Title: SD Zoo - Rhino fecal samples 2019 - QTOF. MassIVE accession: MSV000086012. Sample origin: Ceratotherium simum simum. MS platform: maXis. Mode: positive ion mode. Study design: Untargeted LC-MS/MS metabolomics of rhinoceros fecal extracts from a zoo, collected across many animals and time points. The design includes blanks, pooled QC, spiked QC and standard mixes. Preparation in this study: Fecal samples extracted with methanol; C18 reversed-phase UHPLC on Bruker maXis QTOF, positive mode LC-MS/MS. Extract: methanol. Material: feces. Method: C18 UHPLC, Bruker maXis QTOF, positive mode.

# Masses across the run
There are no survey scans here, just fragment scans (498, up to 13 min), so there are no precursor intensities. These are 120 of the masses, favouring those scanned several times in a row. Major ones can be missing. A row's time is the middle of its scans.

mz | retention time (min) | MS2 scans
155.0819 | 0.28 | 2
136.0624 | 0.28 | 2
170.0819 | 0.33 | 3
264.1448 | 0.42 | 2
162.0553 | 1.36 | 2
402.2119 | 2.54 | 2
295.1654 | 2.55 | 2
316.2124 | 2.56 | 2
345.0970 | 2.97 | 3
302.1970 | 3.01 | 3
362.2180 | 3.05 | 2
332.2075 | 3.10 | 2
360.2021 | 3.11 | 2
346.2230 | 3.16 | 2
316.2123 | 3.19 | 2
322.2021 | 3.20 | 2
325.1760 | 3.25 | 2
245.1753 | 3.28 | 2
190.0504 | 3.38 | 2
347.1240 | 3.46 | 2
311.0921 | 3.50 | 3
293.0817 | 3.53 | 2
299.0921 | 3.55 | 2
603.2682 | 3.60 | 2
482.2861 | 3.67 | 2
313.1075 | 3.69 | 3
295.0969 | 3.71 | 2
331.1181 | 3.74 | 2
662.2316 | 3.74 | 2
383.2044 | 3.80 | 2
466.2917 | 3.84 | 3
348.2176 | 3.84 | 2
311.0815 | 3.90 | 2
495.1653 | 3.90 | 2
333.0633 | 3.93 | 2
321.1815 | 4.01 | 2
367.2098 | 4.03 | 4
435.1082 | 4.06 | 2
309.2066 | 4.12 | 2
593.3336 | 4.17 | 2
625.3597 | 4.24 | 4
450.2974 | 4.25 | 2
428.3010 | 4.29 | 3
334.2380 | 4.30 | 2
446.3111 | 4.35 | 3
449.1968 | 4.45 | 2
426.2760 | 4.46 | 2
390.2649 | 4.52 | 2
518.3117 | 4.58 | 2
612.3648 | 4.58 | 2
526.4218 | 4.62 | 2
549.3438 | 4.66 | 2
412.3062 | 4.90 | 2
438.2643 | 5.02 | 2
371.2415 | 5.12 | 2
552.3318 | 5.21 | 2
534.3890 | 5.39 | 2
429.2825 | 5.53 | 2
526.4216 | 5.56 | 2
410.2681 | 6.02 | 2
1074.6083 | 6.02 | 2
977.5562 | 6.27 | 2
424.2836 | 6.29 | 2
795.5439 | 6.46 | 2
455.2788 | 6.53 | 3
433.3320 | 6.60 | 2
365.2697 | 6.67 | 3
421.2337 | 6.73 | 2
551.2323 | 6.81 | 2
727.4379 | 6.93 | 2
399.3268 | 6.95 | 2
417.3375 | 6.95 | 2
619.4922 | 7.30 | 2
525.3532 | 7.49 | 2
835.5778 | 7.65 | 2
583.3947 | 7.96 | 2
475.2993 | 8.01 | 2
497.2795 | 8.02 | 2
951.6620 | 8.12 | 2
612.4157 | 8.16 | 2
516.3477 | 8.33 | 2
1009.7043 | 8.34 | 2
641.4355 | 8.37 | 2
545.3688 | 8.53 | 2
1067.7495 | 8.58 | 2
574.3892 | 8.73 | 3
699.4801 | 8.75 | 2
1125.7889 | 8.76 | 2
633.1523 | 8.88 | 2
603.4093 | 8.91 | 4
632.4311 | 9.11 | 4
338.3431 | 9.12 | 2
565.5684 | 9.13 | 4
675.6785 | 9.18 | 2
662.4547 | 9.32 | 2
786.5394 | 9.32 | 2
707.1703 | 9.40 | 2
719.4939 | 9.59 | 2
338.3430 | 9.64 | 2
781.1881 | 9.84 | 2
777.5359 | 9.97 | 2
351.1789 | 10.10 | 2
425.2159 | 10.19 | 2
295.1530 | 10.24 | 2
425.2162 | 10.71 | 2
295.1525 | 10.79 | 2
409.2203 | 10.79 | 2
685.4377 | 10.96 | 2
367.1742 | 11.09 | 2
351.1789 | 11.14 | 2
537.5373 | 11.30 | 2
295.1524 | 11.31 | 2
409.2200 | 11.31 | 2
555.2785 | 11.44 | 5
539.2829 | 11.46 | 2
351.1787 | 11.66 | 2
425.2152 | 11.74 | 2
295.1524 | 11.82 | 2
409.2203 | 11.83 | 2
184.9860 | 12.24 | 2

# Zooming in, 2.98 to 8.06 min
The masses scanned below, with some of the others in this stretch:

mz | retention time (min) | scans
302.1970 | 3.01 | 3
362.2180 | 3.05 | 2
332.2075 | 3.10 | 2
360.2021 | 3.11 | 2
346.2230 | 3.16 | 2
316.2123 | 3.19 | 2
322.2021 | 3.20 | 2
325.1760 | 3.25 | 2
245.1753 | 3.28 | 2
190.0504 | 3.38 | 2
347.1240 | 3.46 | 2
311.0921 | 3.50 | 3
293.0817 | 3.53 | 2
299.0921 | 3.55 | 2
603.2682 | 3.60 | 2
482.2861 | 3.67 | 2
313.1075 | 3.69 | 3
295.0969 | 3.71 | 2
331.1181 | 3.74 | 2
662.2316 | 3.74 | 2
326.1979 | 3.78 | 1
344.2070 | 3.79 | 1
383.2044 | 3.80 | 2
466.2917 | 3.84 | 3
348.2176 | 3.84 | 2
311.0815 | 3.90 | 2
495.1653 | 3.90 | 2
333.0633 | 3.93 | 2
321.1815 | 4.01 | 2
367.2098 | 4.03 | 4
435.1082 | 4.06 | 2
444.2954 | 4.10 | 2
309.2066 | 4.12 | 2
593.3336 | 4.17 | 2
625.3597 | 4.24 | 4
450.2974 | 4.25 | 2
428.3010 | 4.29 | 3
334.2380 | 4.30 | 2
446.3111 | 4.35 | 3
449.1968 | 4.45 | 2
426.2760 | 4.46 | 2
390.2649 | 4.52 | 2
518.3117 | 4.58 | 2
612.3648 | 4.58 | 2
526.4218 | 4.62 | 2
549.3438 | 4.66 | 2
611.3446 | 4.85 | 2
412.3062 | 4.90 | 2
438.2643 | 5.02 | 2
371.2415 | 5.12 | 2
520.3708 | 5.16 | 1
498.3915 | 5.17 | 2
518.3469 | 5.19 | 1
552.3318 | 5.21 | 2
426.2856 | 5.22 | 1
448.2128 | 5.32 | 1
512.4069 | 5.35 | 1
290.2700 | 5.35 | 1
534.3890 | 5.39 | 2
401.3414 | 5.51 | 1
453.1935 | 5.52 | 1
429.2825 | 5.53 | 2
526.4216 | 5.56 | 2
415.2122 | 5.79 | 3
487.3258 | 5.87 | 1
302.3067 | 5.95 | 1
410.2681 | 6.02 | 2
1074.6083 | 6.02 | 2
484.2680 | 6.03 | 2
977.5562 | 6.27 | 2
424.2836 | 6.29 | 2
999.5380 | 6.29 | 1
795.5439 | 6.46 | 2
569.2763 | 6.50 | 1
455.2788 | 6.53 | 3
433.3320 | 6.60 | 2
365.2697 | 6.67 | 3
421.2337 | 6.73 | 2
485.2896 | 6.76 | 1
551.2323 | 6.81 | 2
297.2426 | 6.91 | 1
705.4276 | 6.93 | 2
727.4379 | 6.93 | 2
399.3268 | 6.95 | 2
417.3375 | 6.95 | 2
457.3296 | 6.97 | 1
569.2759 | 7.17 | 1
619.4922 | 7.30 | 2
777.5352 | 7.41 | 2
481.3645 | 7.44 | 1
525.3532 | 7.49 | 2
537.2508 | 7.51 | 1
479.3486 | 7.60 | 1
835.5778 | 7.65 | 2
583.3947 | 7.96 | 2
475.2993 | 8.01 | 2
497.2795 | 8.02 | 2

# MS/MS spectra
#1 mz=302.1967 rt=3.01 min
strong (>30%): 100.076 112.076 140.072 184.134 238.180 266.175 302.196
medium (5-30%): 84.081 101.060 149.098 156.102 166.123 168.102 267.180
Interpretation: The ion is C15H28NO5+. (p = 0.92).
Fragment ions:
84.081 C5H10N+
100.076 C5H10NO+
101.060 C5H9O2+
112.076 C6H10NO+
140.072 C7H10NO2+
149.098 C10H13O+
156.102 C8H14NO2+
166.123 C10H16NO+
168.102 C9H14NO2+
184.134 C10H18NO2+
238.180 C14H24NO2+
266.175 C15H24NO3+
302.196 precursor

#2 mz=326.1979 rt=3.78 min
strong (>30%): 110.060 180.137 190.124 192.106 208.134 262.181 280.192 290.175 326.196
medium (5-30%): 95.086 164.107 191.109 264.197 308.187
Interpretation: The ion is C17H28NO5+. (p = 0.99).
Fragment ions:
95.086 C7H11+
110.060 C6H8NO+
164.107 C10H14NO+
190.124 C12H16NO+
191.109 C12H15O2+
208.134 C12H18NO2+
262.181 C16H24NO2+
264.197 C16H26NO2+
280.192 C16H26NO3+
290.175 C17H24NO3+
308.187 C17H26NO4+
326.196 precursor

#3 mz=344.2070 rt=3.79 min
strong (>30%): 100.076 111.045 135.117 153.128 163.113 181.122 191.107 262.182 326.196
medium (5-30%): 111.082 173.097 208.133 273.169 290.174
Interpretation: The ion is C17H30NO6+. (p = 0.97).
Fragment ions:
100.076 C5H10NO+
111.045 C6H7O2+
111.082 C7H11O+
135.117 C10H15+
153.128 C10H17O+
163.113 C11H15O+
173.097 C12H13O+
181.122 C11H17O2+
208.133 C12H18NO2+
262.182 C16H24NO2+
273.169 C14H25O5+
326.196 C17H28NO5+

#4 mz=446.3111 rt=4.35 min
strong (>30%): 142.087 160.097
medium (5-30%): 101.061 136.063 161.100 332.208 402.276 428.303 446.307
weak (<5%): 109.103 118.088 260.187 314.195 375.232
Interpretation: The ion is C23H44NO7+. Another ion of the same compound would help confirm this. (p = 0.91).
Fragment ions:
101.061 C5H9O2+
109.103 C8H13+
136.063 C4H10NO4+
142.087 C7H12NO2+
160.097 C7H14NO3+
260.187 C13H26NO4+
314.195 C16H28NO5+
332.208 C16H30NO6+
428.303 C23H42NO6+

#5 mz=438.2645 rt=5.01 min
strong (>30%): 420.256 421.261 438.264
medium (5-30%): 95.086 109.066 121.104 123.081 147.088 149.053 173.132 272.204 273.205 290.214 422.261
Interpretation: Ion formula probably C27H36NO4+. (p = 0.66).
Fragment ions:
95.086 C7H11+
109.066 C7H9O+
123.081 C8H11O+
272.204 C18H26NO+
290.214 C18H28NO2+
420.256 C27H34NO3+
438.264 precursor

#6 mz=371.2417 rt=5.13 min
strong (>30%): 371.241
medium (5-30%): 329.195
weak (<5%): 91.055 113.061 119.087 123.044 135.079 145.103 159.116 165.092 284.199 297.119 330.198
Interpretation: The ion is C18H36NaO6+. This scan alone may not settle the call. (p = 0.91).
Fragment ions:
91.055 C7H7+
113.061 C6H9O2+
119.087 C9H11+
123.044 C7H7O2+
135.079 C7H12NaO+
145.103 C11H13+
165.092 C10H13O2+
329.195 C15H30NaO6+
371.241 precursor

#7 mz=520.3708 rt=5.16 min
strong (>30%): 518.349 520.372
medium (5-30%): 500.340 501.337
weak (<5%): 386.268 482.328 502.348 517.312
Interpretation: Ion formula probably C27H51N3NaO5+. Another ion of the same compound would help confirm this.

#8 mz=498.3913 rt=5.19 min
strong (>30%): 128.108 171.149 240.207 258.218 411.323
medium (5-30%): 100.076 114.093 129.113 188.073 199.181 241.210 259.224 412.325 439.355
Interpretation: Ion formula probably C27H52N3O5+. (p = 0.82).
Fragment ions:
100.076 C5H10NO+
114.093 C6H12NO+
128.108 C7H14NO+
171.149 C9H19N2O+
188.073 C11H10NO2+
199.181 C11H23N2O+
240.207 C13H26N3O+
258.218 C13H28N3O2+
411.323 C23H43N2O4+
439.355 C25H47N2O4+

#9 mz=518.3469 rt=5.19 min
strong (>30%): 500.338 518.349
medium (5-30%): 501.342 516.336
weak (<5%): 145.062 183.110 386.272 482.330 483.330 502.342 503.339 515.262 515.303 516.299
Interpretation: Ion formula probably C30H48NO6+. (p = 0.51).
Fragment ions:
386.272 C24H36NO3+
482.330 C30H44NO4+
500.338 C30H46NO5+
518.349 precursor

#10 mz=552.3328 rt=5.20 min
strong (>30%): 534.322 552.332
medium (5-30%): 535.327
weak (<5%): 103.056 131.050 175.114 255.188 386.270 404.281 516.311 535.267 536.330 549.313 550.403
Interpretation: Ion formula probably C33H46NO6+. (p = 0.58).
Fragment ions:
103.056 C8H7+
131.050 C9H7O+
175.114 C12H15O+
386.270 C24H36NO3+
404.281 C24H38NO4+
516.311 C33H42NO4+
534.322 C33H44NO5+
552.332 precursor

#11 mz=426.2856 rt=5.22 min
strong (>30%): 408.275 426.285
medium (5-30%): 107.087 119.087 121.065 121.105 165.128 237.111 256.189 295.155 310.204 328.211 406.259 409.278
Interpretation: Ion C23H40NO6+, likely [M+H]+ of C23H39NO6; structure open. This scan alone may not settle the call. (p = 0.79).
Fragment ions:
107.087 C8H11+
119.087 C9H11+
121.065 C8H9O+
165.128 C11H17O+
295.155 C16H23O5+
310.204 C17H28NO4+
328.211 C17H30NO5+
408.275 C23H38NO5+
426.285 precursor
Possible structures for C23H39NO6 [M+H]+ (probability):
Prostaglandin E2 serinol amide, CCCCCC(O)C=CC1C(O)CC(=O)C1CC=CCCCC(=O)NC(CO)CO 29%
something else 71%

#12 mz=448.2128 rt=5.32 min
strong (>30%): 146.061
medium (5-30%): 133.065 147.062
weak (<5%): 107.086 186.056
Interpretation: Ion formula probably C27H30NO5+. This scan alone may not settle the call. (p = 0.80).
Fragment ions:
133.065 C9H9O+
146.061 C9H8NO+

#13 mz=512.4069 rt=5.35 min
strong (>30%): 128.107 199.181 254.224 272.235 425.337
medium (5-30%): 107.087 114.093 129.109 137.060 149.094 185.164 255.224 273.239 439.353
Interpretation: Ion C28H54N3O5+, likely [M+H]+ of C28H53N3O5; structure open. (p = 0.80). Likely class: Fatty Acyls.
Fragment ions:
107.087 C8H11+
114.093 C6H12NO+
128.107 C7H14NO+
137.060 C8H9O2+
149.094 C5H13N2O3+
185.164 C10H21N2O+
199.181 C11H23N2O+
254.224 C14H28N3O+
272.235 C14H30N3O2+
425.337 C24H45N2O4+
439.353 C25H47N2O4+

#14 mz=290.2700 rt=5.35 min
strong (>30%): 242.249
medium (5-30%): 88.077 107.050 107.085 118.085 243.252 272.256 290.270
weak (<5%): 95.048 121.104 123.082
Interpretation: Ion C16H36NO3+, likely [M+H]+ of C16H35NO3; structure open. (p = 0.80). Likely class: Organonitrogen compounds.
Fragment ions:
88.077 C4H10NO+
107.085 C8H11+
123.082 C8H11O+
242.249 C15H32NO+
290.270 precursor
Possible structures for C16H35NO3 [M+H]+ (probability):
N,N-bis(2-hydroxyethyl)dodecan-1-amine oxide, CCCCCCCCCCCC[N+]([O-])(CCO)CCO 46%
something else 54%

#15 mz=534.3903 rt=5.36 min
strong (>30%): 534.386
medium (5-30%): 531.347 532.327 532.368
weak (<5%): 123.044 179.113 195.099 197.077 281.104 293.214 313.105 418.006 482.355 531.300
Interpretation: Appears at about the same time as scan 13, and together they fit one molecule, C28H53N3O5, as [M+H]+ there and [M+Na]+ here. The ion is then C28H53N3NaO5+.

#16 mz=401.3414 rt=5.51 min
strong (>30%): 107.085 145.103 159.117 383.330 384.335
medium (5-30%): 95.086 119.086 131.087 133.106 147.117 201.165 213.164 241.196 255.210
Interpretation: The ion is C27H45O2+. (p = 1.00).
Fragment ions:
95.086 C7H11+
107.085 C8H11+
119.086 C9H11+
131.087 C10H11+
145.103 C11H13+
147.117 C11H15+
159.117 C12H15+
201.165 C15H21+
213.164 C16H21+
241.196 C18H25+
255.210 C19H27+
383.330 C27H43O+
Possible structures (probability):
5beta-cholestane-3alpha,7alpha,12alpha,26-tetrol, CC(CO)CCCC(C)C1CCC2C3C(O)CC4CC(O)CCC4(C)C3CC(O)C12C as [M+H-2H2O]+ 10%
CC(CO)CCCC(C)C1CC(O)C2=C3CCC4CC(O)CCC4(C)C3CCC21C as [M+H-H2O]+ 4%
something else 86%

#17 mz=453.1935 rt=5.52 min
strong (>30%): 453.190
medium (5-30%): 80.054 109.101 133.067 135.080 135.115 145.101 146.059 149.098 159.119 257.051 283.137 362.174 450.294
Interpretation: Ion formula probably C24H30NaO7+. Another ion of the same compound would help confirm this. (p = 0.74).
Fragment ions:
109.101 C8H13+
133.067 C9H9O+
145.101 C11H13+
149.098 C10H13O+
159.119 C12H15+
283.137 C18H19O3+
453.190 precursor

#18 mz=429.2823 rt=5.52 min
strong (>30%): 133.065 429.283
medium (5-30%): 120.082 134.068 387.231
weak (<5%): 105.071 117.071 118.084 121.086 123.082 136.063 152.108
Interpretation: Low-mass fragments fit 120.082 C8H10N+, 117.071 C9H9+, 105.071 C8H9+.

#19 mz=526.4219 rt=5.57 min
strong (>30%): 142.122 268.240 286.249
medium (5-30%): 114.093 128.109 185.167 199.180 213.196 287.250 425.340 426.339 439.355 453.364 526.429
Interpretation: Low-mass fragments fit 114.093 C6H12NO+. Formula candidates: C29H56N3O5+ 0.15.

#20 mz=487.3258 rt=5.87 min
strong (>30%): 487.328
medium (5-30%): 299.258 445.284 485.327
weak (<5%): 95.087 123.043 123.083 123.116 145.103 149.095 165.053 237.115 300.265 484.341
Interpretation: Losses from the precursor: C3H6 to 445.284. Low-mass fragments fit 145.103 C11H13+, 95.087 C7H11+.

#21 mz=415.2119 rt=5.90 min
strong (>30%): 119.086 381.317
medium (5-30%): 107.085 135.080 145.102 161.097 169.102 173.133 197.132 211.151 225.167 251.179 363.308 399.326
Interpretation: The ion is C24H31O6+. This scan alone may not settle the call. (p = 0.97).
Fragment ions:
107.085 C8H11+
119.086 C9H11+
135.080 C9H11O+
145.102 C11H13+
161.097 C11H13O+
169.102 C13H13+
173.133 C13H17+
197.132 C15H17+
211.151 C16H19+
225.167 C17H21+
251.179 C19H23+

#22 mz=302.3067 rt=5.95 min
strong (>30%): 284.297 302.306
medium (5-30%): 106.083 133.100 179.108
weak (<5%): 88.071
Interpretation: Ion C18H40NO2+, likely [M+H]+ of C18H39NO2; structure open. (p = 0.88).
Fragment ions:
284.297 C18H38NO+
302.306 precursor
Possible structures for C18H39NO2 [M+H]+ (probability):
2,2'-(Tetradecylimino)diethanol, CCCCCCCCCCCCCCN(CCO)CCO 37%
something else 63%

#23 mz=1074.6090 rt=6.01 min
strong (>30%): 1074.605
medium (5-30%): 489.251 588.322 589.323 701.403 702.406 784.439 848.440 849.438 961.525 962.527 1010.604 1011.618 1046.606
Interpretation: [M+H]+ of C56H83N9O10S; a weak lead is CCC(C)C1N=C(O)C(CC(C)C)N=C(O)C(CC[S+](C)[O-])N=C(O)C(C(C)CC)N=C(O)C(C(C)C)N=C(O)C(Cc2ccccc2)N=C(O)C(Cc2ccccc2)N=C(O)C2CCCN2C(=O)C2CCCN2C1=O or something close to it. This scan alone may not settle the call. (p = 0.51).
Possible structures for C56H83N9O10S [M+H]+ (probability):
CCC(C)C1N=C(O)C(CC(C)C)N=C(O)C(CC[S+](C)[O-])N=C(O)C(C(C)CC)N=C(O)C(C(C)C)N=C(O)C(Cc2ccccc2)N=C(O)C(Cc2ccccc2)N=C(O)C2CCCN2C(=O)C2CCCN2C1=O 35%
Cyclolinopeptide C, CCC(C)C1NC(=O)C(CC[S+](C)[O-])NC(=O)C(C(C)CC)NC(=O)C(C(C)C)NC(=O)C(Cc2ccccc2)NC(=O)C(Cc2ccccc2)NC(=O)C2CCCN2C(=O)C2CCCN2C(=O)C(C(C)CC)NC1=O 11%
something else 54%

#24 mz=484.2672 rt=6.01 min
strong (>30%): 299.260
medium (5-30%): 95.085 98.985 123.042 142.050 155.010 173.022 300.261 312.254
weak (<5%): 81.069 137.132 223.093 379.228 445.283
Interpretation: The ion is C21H43NO9P+. (p = 1.00).
Fragment ions:
81.069 C6H9+
95.085 C7H11+
98.985 H4O4P+
137.132 C10H17+
142.050 C6H8NO3+
155.010 C3H8O5P+
173.022 C3H10O6P+
299.260 C18H35O3+
312.254 C18H34NO3+

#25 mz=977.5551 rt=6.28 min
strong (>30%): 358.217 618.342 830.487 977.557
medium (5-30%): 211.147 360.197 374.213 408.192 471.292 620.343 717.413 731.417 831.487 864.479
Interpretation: [M+H]+ of C51H76N8O9S; a weak lead is Cyclolinopeptide E, CCC(C)C1NC(=O)C(Cc2ccccc2)NC(=O)C(C(C)CC)NC(=O)C2CCCN2C(=O)C(Cc2ccccc2)NC(=O)C(C(C)C)NC(=O)C(C(C)CC)NC(=O)C(CC[S+](C)[O-])NC1=O or something close to it. (p = 0.52) Likely class: Carboxylic acids and derivatives.

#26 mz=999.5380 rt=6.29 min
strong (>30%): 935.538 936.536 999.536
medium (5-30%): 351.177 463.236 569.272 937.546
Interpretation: Elutes with scan 25, and the two masses fit one molecule, C51H76N8O9S, as [M+H]+ there and [M+Na]+ here. So this ion is probably C51H76N8NaO9S+.
Possible structures for C51H76N8O9S [M+Na]+ (probability):
CCC(C)C1N=C(O)C(Cc2ccccc2)N=C(O)C(CC(C)C)N=C(O)C2CCCN2C(=O)C(Cc2ccccc2)N=C(O)C(C(C)C)N=C(O)C(CC(C)C)N=C(O)C(CC[S+](C)[O-])N=C1O 43%
Cyclolinopeptide E, CCC(C)C1NC(=O)C(Cc2ccccc2)NC(=O)C(C(C)CC)NC(=O)C2CCCN2C(=O)C(Cc2ccccc2)NC(=O)C(C(C)C)NC(=O)C(C(C)CC)NC(=O)C(CC[S+](C)[O-])NC1=O 10%
something else 47%

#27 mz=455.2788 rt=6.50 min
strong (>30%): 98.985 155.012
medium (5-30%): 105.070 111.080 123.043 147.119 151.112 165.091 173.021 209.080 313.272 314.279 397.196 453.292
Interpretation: Ion formula probably C21H44O8P+. (p = 0.73). Likely class: Glycerophospholipids. This scan alone may not settle the call.
Fragment ions:
98.985 H4O4P+
105.070 C8H9+
111.080 C7H11O+
151.112 C10H15O+
155.012 C3H8O5P+
165.091 C10H13O2+
173.021 C3H10O6P+

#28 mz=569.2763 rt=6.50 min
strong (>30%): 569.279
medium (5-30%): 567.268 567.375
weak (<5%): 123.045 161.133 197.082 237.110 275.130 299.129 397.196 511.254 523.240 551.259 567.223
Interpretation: Ion formula probably C33H37N4O5+. This scan alone may not settle the call.

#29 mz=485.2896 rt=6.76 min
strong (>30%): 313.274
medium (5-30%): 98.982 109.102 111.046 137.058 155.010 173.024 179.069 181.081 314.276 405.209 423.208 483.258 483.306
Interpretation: Tentatively the lipid LPG 16:0 (C22H45O9P, [M+H]+). This scan alone may not settle the call. (p = 0.53).
Fragment ions:
109.102 C8H13+
111.046 C6H7O2+
155.010 C3H8O5P+
313.274 C19H37O3+
405.209 C19H34O7P+

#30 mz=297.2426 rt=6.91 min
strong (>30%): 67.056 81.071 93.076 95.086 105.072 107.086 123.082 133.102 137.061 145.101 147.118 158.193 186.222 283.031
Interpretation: The ion is C18H33O3+. (p = 0.92).
Fragment ions:
67.056 C5H7+
81.071 C6H9+
95.086 C7H11+
105.072 C8H9+
107.086 C8H11+
123.082 C8H11O+
133.102 C10H13+
137.061 C8H9O2+
145.101 C11H13+
147.118 C11H15+

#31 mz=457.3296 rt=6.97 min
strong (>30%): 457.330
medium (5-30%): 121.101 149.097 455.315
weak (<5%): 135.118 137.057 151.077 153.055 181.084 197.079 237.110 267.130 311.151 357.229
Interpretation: Ion formula probably C29H45O4+. This scan alone may not settle the call.

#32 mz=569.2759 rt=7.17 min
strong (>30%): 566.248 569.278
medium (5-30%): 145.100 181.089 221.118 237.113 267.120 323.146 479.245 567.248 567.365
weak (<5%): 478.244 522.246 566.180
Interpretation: Ion formula probably C33H37N4O5+. This scan alone may not settle the call.

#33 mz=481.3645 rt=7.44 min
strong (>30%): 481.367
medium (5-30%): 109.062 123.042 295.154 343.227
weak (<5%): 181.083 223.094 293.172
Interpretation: Ion C30H50NaO3+, likely [M+Na]+ of C30H50O3; structure open. Another ion of the same compound would help confirm this. (p = 0.73).
Fragment ions:
109.062 C5H10NaO+
123.042 C5H8NaO2+
481.367 precursor

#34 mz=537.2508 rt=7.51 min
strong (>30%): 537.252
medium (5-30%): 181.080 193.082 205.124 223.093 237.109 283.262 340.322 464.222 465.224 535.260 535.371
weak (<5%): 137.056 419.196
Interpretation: Ion formula probably C32H33N4O4+. This scan alone may not settle the call.

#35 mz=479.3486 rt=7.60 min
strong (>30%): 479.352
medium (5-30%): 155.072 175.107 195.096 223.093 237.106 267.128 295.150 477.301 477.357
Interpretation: The ion is C30H48NaO3+. Another ion of the same compound would help confirm this.

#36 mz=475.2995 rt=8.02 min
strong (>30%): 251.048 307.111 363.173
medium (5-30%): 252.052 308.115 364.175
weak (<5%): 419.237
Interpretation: Ion C28H44O4P+, likely [M+H]+ of C28H43O4P; structure open. (p = 0.90).
Fragment ions:
307.111 C16H20O4P+
363.173 C20H28O4P+
419.237 C24H36O4P+

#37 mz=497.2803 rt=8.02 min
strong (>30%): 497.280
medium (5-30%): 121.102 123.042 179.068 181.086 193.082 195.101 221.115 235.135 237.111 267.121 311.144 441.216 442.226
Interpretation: Elutes with scan 36, and the two masses fit one molecule, C28H43O4P, as [M+H]+ there and [M+Na]+ here. From this scan alone: [M+H]+ of C24H40N4O5S; best candidate, uncertain: Cc1c(C)c(S(=O)(=O)NC(N)=NCCCC(N)C(=O)OC(C)(C)C)c(C)c2c1OC(C)(C)CC2. This scan alone may not settle the call. (p = 0.53).
Fragment ions:
121.102 C9H13+
123.042 C2H7N2O4+
179.068 C5H11N2O5+
181.086 C10H13O3+
221.115 C8H17N2O5+
267.121 C18H19S+
311.144 C15H23N2O3S+
441.216 C20H33N4O5S+
497.280 precursor
Possible structures for C24H40N4O5S [M+H]+ (probability):
Cc1c(C)c(S(=O)(=O)NC(N)=NCCCC(N)C(=O)OC(C)(C)C)c(C)c2c1OC(C)(C)CC2 53%
something else 47%

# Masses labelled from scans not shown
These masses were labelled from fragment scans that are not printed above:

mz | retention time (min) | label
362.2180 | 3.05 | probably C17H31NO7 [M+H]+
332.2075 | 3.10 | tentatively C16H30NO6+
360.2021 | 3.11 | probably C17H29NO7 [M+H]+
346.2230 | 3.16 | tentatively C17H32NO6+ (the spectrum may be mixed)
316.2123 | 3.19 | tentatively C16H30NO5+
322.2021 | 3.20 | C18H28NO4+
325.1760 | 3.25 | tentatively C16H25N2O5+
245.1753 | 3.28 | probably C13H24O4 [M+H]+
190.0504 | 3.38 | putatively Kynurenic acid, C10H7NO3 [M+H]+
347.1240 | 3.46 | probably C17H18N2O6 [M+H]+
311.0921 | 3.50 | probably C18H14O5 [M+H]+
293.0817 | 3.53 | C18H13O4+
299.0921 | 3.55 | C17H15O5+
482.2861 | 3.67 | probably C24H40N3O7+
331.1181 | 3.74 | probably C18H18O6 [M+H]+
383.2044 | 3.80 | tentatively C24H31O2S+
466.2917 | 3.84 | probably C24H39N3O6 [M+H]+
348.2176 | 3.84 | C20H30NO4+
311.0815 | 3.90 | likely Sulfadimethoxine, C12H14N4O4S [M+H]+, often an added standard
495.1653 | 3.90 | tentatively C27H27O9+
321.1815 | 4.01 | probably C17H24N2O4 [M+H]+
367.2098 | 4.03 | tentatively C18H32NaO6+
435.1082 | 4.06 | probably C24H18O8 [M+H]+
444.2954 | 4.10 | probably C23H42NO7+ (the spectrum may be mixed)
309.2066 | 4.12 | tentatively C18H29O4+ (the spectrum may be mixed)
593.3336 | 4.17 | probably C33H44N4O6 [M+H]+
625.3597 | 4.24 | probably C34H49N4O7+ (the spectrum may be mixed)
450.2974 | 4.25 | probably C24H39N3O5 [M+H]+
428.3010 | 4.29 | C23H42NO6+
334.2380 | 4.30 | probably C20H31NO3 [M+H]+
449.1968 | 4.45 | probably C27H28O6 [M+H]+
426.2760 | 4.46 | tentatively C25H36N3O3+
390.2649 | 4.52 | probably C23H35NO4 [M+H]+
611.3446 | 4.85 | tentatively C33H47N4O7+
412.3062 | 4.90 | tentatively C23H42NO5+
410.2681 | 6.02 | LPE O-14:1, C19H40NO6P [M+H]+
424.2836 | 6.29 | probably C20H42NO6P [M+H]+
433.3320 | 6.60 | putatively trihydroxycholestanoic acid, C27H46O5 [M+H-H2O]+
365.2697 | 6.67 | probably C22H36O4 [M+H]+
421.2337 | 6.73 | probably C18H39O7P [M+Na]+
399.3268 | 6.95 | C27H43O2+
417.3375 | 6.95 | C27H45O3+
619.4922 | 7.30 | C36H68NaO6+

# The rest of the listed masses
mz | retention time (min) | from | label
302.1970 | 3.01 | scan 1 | C15H28NO5+
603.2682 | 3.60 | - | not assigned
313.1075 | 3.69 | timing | probably [M+H-H2O]+ of the molecule that gives 331.1181 (C18H18O6)
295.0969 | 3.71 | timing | probably [M+H-2H2O]+ of the molecule that gives 331.1181 (C18H18O6)
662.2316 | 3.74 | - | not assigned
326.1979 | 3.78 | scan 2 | C17H28NO5+
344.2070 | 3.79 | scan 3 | C17H30NO6+
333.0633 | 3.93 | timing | probably [M+Na]+ of the molecule that gives 311.0815 (likely Sulfadimethoxine), often an added standard
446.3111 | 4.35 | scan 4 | probably C23H44NO7+
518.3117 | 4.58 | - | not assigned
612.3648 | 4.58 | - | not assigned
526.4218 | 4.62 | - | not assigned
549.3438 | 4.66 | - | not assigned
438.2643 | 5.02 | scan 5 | tentatively C27H36NO4+
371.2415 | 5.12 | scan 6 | probably C18H36NaO6+
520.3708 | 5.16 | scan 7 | tentatively C27H51N3NaO5+
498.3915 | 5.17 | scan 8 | tentatively C27H52N3O5+
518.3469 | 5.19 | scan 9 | tentatively C30H48NO6+
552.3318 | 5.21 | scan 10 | tentatively C33H46NO6+
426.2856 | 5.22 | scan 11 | probably C23H39NO6 [M+H]+
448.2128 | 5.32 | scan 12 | tentatively C27H30NO5+
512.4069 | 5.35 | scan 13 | probably C28H53N3O5 [M+H]+
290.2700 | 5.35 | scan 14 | probably C16H35NO3 [M+H]+
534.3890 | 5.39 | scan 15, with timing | probably [M+Na]+ of the molecule that gives 512.4069 (C28H53N3O5)
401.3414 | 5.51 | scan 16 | C27H45O2+
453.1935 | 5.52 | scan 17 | tentatively C24H30NaO7+
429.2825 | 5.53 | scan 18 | not assigned
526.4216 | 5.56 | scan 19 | not assigned
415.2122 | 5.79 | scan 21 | probably C24H31O6+
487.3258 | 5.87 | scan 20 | not assigned
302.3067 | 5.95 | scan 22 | probably C18H39NO2 [M+H]+
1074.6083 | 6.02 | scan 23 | tentatively CCC(C)C1N=C(O)C(CC(C)C)N=C(O)C(CC[S+](C)[O-])N=C(O)C(C(C)CC)N=C(O)C(C(C)C)N=C(O)C(Cc2ccccc2)N=C(O)C(Cc2ccccc2)N=C(O)C2CCCN2C(=O)C2CCCN2C1=O or an isomer, C56H83N9O10S [M+H]+
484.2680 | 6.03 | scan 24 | C21H43NO9P+
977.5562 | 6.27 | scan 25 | tentatively Cyclolinopeptide E or an isomer, C51H76N8O9S [M+H]+
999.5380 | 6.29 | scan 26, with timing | probably [M+Na]+ of the molecule that gives 977.5562 (tentatively Cyclolinopeptide E or an isomer)
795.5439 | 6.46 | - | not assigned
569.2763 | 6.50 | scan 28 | tentatively C33H37N4O5+
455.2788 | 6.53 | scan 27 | tentatively C21H44O8P+
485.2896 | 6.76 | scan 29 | tentatively LPG 16:0, C22H45O9P [M+H]+
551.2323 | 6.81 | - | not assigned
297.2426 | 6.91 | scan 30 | C18H33O3+
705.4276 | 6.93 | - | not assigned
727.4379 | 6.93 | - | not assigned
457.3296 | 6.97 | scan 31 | tentatively C29H45O4+
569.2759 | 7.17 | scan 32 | tentatively C33H37N4O5+
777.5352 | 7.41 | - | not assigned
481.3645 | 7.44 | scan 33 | probably C30H50O3 [M+Na]+
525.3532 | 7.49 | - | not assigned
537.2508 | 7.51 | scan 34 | tentatively C32H33N4O4+
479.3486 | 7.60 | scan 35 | probably C30H48NaO3+
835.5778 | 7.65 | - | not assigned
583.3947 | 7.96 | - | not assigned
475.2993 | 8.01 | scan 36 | probably C28H43O4P [M+H]+
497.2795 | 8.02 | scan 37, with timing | tentatively Cc1c(C)c(S(=O)(=O)NC(N)=NCCCC(N)C(=O)OC(C)(C)C)c(C)c2c1OC(C)(C)CC2, C24H40N4O5S [M+H]+, though it may just be [M+Na]+ of the molecule that gives 475.2993 (C28H43O4P)

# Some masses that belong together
- At 3.74 min, 3 masses probably come from one molecule, C18H18O6: 331.1181 [M+H]+, 313.1075 [M+H-H2O]+ and 295.0969 [M+H-2H2O]+.
- At 3.90 min, 2 masses probably come from one molecule, likely Sulfadimethoxine (C12H14N4O4S), often an added standard: 311.0815 [M+H]+ and 333.0633 [M+Na]+.
- At 5.35 min, 2 masses probably come from one molecule, C28H53N3O5: 512.4069 [M+H]+ and 534.3890 [M+Na]+.
- At 6.27 min, 2 masses probably come from one molecule, tentatively Cyclolinopeptide E or an isomer (C51H76N8O9S): 977.5562 [M+H]+ and 999.5380 [M+Na]+.